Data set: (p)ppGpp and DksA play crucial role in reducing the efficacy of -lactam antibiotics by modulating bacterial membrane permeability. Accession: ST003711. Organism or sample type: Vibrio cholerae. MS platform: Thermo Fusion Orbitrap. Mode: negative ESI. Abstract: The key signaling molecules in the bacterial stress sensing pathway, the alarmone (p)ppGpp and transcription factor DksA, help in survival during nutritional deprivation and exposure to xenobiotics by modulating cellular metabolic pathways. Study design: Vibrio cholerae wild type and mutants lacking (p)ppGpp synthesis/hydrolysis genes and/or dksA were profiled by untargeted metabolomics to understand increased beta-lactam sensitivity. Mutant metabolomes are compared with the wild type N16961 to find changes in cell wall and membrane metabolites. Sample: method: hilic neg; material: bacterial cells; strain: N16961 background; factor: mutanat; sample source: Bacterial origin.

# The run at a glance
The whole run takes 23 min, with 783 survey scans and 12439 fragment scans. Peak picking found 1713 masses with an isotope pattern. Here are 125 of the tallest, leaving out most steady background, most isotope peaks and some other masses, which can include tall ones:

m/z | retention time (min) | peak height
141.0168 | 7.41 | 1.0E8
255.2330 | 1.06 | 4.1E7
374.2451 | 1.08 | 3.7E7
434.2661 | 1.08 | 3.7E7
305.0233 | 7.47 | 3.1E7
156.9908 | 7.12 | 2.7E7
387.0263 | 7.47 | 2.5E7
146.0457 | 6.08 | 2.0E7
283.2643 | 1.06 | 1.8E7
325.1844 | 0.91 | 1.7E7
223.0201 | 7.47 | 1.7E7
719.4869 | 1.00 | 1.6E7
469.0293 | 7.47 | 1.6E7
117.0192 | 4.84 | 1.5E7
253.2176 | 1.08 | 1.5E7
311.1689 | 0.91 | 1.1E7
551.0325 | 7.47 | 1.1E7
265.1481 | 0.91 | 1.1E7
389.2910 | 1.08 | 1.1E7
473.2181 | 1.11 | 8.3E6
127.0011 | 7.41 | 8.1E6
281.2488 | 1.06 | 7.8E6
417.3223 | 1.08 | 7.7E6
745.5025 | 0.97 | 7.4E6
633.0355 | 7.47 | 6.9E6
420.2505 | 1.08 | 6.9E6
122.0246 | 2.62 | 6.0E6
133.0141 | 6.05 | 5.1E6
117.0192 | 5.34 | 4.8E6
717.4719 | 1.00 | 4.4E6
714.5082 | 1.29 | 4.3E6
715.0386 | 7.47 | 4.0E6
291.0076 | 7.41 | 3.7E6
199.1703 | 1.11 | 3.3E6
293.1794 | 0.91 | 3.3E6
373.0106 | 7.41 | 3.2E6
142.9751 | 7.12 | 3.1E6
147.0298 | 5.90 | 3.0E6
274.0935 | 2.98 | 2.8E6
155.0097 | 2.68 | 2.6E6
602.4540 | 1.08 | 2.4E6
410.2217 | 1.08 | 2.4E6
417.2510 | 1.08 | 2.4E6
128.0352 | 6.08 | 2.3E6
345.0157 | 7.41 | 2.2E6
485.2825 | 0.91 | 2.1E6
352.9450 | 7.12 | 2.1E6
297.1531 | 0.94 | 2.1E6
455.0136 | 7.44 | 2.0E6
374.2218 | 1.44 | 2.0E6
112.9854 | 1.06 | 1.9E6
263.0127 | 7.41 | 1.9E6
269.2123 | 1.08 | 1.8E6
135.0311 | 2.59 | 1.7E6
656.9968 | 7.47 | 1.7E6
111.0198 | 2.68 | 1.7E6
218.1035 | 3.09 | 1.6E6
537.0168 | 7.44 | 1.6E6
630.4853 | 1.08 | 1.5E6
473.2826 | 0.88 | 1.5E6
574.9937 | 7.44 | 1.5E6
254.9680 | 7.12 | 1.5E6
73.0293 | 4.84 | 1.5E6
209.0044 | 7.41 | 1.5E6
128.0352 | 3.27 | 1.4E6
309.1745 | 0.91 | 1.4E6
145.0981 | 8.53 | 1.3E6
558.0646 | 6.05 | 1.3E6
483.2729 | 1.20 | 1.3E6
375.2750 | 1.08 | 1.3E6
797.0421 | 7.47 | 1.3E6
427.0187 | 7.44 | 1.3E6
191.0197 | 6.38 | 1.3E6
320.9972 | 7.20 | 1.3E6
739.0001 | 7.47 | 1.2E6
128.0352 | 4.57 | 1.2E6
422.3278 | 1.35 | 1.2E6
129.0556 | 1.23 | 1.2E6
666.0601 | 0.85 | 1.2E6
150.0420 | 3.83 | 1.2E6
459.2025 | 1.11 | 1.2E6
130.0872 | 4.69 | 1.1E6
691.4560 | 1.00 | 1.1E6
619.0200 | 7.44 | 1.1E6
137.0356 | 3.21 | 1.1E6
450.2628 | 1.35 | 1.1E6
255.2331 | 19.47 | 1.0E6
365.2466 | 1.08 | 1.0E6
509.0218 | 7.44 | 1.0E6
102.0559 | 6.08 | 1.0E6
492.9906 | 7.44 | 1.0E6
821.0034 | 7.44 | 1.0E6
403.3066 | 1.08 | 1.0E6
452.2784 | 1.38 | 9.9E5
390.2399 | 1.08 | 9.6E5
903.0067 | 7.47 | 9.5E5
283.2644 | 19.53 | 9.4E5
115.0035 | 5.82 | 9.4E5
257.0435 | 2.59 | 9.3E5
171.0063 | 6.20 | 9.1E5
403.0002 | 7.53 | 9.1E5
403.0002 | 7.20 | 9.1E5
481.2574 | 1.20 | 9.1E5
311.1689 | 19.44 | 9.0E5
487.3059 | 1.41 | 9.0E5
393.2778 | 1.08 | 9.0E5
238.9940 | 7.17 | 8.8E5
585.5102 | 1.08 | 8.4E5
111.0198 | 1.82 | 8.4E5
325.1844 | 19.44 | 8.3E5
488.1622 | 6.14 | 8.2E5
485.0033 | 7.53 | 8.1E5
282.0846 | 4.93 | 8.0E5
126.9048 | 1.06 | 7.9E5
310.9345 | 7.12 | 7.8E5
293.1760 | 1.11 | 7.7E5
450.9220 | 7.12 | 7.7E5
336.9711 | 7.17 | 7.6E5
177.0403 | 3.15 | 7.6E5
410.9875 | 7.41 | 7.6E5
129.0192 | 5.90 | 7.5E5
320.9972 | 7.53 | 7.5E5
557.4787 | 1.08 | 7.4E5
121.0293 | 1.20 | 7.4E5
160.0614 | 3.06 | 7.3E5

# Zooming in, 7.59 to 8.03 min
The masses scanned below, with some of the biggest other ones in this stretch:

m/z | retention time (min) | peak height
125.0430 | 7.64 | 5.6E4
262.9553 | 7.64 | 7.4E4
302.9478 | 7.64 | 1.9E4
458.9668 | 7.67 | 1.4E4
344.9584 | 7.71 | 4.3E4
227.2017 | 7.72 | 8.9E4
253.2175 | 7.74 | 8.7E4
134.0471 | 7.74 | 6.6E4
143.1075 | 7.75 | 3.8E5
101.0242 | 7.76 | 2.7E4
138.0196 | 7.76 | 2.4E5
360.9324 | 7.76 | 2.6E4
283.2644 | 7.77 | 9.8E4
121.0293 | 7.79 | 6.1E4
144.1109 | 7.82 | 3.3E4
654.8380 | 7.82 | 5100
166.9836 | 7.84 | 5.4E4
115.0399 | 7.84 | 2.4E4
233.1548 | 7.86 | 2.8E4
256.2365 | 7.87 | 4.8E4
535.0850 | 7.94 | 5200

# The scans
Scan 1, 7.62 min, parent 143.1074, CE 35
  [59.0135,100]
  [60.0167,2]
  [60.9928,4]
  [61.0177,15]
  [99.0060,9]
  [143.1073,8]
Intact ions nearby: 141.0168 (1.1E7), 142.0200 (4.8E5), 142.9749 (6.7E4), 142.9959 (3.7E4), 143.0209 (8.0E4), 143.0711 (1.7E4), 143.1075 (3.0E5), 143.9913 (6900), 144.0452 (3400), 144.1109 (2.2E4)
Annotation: Best ion formula, uncertain: C8H15O2-.
Peak formulas, by exact mass:
- 59.0135 C2H3O2- (C6H12 lost)
- 143.1073 C8H15O2- precursor

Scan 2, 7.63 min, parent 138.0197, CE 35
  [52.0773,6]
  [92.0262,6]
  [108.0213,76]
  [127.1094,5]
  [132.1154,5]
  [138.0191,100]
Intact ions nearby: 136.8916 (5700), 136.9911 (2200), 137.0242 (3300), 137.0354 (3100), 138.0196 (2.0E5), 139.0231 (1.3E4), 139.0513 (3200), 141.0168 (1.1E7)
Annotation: The ion is C6H4NO3-.

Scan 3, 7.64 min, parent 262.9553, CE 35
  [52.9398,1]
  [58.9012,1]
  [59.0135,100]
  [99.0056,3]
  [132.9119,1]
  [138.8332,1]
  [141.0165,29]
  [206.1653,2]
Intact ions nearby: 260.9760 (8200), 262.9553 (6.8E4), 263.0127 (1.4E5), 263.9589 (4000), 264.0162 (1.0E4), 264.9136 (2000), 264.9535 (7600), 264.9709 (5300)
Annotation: Probably not a sample metabolite as such: salt cluster ion, C4H6O8ClNa2-. The spectrum may be mixed.

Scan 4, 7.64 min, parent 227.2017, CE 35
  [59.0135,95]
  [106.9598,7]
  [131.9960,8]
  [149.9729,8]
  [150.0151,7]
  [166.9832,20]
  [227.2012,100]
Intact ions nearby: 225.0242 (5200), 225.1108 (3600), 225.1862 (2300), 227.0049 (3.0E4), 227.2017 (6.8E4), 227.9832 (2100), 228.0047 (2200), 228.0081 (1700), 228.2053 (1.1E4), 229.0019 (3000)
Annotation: C14H27O2-; most likely C14H28O2 as [M-H]-. No structure assigned.
Peak formulas, by exact mass:
- 59.0135 C2H3O2-
- 227.2012 C14H27O2- precursor
Candidates for C14H28O2 [M-H]-, with the chance of each:
- Dodecyl acetate, CCCCCCCCCCCCOC(C)=O: 15%
- none of these: 85%

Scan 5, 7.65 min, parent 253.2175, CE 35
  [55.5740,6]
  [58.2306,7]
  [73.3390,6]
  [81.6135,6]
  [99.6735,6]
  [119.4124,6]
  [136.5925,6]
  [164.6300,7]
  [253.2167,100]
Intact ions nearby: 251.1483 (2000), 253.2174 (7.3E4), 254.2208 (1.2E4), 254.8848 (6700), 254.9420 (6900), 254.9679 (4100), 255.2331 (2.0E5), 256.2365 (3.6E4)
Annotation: Best ion formula, uncertain: C16H29O2-. This scan alone may not settle the call.

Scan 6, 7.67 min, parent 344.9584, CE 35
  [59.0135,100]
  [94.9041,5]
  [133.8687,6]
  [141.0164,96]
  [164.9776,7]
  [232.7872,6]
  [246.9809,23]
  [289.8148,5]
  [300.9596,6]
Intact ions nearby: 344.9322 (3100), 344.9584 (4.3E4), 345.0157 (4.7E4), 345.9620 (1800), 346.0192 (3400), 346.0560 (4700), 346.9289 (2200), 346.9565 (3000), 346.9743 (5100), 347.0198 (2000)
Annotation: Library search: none. No confident formula. The spectrum may be mixed.

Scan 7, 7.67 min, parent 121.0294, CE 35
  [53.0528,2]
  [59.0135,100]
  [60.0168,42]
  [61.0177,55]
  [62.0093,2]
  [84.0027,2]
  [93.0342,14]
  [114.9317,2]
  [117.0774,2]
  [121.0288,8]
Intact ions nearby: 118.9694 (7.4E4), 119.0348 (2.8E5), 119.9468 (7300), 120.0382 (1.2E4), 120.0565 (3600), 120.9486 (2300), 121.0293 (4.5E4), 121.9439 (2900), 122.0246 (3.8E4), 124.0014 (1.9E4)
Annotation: C7H5O2-; most likely C7H6O2 as [M-H]-. No structure assigned.

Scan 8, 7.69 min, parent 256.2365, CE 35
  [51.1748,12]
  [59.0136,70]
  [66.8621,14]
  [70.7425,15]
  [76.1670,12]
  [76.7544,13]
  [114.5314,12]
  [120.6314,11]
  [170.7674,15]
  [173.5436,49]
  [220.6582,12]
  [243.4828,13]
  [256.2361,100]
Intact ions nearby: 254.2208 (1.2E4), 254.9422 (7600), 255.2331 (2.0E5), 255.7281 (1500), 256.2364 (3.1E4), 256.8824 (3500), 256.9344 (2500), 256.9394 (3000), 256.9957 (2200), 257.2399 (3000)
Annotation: The ion is C16H31O2-. The selected precursor is its M+1 isotope peak.

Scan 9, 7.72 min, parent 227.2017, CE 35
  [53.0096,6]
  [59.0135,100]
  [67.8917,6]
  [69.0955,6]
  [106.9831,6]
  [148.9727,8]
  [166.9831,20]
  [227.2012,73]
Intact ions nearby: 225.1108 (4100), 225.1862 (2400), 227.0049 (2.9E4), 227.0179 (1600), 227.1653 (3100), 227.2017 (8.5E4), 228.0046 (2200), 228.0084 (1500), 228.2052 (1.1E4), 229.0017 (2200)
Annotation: C14H27O2-; most likely C14H28O2 as [M-H]-. No structure assigned. Likely class: Fatty Acyls.
Peak formulas, by exact mass:
- 59.0135 C2H3O2-
- 227.2012 C14H27O2- precursor
Candidates for C14H28O2 [M-H]-, with the chance of each:
- Dodecyl acetate, CCCCCCCCCCCCOC(C)=O: 11%
- Myristic acid, CCCCCCCCCCCCCC(=O)O: 10%
- none of these: 79%

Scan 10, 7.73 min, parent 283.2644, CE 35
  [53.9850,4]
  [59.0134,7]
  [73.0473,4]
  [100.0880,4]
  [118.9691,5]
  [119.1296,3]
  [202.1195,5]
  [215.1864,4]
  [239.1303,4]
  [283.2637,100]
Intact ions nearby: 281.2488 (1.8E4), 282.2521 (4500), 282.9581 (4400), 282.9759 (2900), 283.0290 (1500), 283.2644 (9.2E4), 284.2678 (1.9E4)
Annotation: The ion is C18H35O2-.

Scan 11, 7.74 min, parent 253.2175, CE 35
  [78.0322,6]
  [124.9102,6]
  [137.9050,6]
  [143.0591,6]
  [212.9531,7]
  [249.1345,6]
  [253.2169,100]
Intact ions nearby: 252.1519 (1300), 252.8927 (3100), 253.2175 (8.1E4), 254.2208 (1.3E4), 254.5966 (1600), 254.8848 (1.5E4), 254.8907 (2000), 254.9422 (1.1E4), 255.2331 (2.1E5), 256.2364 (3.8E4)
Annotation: Best ion formula, uncertain: C16H29O2-.

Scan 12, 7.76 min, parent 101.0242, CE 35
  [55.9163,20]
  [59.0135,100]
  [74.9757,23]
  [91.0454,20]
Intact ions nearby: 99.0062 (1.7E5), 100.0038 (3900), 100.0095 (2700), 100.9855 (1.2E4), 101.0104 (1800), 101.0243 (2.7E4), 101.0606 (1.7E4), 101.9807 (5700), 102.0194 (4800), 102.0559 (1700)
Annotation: The ion is C4H5O3-. This scan alone may not settle the call. The spectrum may be mixed.
Peak formulas, by exact mass:
- 59.0135 C2H3O2- (C2H2O lost)

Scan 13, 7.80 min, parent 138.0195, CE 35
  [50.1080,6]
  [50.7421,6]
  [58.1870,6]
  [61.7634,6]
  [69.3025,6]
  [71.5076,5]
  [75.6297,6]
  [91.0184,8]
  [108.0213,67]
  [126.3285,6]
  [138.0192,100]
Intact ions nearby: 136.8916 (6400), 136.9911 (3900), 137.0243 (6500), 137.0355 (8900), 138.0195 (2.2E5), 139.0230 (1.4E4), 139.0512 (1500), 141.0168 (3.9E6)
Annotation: The ion is C6H4NO3-.

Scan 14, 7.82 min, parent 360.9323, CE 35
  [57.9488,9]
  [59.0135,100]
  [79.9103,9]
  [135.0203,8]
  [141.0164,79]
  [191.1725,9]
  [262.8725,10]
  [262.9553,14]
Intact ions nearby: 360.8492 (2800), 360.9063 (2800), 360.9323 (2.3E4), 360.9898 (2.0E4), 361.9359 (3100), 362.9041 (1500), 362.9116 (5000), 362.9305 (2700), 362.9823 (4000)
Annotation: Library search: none. Ranked ion formulas (unconfirmed): C13H5BrF3O4-, score 0.92. If right, neutral C13H6BrF3O4, [M-H]-. The spectrum may be mixed.

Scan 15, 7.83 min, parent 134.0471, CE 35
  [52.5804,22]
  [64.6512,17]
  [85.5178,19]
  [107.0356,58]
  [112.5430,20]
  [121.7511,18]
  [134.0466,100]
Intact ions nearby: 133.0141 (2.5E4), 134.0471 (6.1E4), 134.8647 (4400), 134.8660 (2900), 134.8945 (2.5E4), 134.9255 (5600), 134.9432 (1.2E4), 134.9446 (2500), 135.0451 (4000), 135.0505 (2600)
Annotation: The ion is C5H4N5-. This scan alone may not settle the call.

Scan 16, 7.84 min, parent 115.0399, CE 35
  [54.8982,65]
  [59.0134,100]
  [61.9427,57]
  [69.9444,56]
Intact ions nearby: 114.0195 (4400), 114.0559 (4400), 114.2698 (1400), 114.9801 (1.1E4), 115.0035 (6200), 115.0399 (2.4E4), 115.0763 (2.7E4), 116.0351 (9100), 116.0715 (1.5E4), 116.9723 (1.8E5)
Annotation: The ion is C5H7O3-. This scan alone may not settle the call. Some main peaks are unassigned, so the spectrum may be mixed. The spectrum may be mixed.

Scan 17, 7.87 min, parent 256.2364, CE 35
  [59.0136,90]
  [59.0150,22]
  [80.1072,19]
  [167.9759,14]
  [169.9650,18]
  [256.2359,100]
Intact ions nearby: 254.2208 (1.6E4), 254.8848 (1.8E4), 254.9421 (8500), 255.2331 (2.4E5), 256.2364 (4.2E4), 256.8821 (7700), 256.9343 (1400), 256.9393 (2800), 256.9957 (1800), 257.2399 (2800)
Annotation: C16H31O2-; most likely C16H32O2 as [M-H]-. No structure assigned. The selected precursor is its M+1 isotope peak.

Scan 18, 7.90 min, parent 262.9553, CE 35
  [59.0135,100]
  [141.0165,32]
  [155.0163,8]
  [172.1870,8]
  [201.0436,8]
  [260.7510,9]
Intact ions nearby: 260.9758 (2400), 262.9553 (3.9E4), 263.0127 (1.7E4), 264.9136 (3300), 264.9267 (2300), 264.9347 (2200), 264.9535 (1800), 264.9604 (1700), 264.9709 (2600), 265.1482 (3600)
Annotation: Probably not a sample metabolite as such: salt cluster ion, C4H6O8ClNa2-. This scan alone may not settle the call.

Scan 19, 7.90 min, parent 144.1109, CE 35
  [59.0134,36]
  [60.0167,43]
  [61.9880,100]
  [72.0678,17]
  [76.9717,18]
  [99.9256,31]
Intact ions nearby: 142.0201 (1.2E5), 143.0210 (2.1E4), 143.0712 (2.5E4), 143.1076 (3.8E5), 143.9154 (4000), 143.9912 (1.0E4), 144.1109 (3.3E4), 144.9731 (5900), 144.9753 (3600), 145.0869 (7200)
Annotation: Best ion formula, uncertain: C8H15O2-. The selected precursor is its M+1 isotope peak.

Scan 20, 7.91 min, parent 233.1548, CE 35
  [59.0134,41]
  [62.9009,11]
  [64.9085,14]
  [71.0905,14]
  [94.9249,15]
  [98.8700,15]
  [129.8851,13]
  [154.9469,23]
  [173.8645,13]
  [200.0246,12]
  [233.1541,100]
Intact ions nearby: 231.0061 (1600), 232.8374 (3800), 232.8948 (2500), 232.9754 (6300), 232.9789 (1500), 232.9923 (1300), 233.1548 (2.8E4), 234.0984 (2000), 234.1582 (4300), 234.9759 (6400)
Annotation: Best ion formula, uncertain: C15H21O2-.

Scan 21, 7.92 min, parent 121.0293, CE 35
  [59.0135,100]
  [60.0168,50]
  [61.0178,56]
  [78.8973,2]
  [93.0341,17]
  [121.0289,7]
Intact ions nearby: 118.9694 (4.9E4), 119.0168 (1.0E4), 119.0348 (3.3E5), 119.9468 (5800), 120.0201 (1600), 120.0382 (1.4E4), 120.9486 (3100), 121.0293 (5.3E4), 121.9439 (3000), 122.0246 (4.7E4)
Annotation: C7H5O2-; most likely C7H6O2 as [M-H]-. No structure assigned.

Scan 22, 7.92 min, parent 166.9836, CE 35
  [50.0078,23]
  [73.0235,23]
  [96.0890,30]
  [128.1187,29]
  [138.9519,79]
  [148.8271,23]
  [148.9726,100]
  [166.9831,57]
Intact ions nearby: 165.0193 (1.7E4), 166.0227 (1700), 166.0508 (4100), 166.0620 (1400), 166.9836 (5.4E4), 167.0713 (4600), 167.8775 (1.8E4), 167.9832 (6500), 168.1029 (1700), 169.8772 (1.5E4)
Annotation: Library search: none. No confident formula. Precursor loses H2O to 148.9726, C2H4 to 138.9519.

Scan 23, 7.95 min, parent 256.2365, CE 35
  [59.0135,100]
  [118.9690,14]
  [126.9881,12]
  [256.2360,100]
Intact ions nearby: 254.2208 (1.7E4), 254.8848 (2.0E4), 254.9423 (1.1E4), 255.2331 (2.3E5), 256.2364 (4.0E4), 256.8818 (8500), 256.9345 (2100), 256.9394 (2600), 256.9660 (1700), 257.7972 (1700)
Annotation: C16H31O2-; most likely C16H32O2 as [M-H]-. No structure assigned. The selected precursor is its M+1 isotope peak.

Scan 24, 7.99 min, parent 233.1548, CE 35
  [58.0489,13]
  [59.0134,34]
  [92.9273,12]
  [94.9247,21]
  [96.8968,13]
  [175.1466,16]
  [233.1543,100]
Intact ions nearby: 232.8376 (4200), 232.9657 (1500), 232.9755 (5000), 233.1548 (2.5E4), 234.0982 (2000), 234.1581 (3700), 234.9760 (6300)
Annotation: Best ion formula, uncertain: C15H21O2-.

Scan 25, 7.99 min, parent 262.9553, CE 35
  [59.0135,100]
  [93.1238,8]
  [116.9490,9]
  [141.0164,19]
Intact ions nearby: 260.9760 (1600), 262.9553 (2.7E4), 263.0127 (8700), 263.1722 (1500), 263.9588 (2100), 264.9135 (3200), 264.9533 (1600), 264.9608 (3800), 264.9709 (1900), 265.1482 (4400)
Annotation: Probably not a sample metabolite as such: salt cluster ion, C4H4O6ClF3Na-.

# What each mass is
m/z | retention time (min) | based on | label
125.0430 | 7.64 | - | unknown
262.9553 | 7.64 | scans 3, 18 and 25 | probably a salt cluster ion
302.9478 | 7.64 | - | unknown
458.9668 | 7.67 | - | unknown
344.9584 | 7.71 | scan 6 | unknown
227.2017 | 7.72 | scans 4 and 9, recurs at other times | probably C14H28O2 [M-H]- (perhaps background, or a peak's tail)
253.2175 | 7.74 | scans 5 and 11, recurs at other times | tentatively C16H29O2- (perhaps background, or a peak's tail)
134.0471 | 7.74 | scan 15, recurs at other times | probably C5H4N5- (perhaps background, or a peak's tail)
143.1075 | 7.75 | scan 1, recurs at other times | tentatively C8H15O2- (perhaps background, or a peak's tail)
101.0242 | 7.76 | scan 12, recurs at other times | probably C4H5O3- (the spectrum may be mixed) (perhaps background, or a peak's tail)
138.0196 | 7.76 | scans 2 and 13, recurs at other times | probably C6H4NO3- (perhaps background, or a peak's tail)
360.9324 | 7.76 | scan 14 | unknown
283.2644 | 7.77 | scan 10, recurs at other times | probably C18H35O2- (perhaps background, or a peak's tail)
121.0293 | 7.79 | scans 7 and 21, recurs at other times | probably C7H6O2 [M-H]- (perhaps background, or a peak's tail)
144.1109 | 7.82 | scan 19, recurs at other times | perhaps an isotope peak of C8H15O2- (perhaps background, or a peak's tail)
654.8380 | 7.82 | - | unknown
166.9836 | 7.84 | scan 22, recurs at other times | unknown (perhaps background, or a peak's tail)
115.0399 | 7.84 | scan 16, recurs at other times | probably C5H7O3- (the spectrum may be mixed) (perhaps background, or a peak's tail)
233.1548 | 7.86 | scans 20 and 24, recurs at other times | tentatively C15H21O2- (perhaps background, or a peak's tail)
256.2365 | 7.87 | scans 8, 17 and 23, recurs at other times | perhaps an isotope peak of C16H31O2- (perhaps background, or a peak's tail)
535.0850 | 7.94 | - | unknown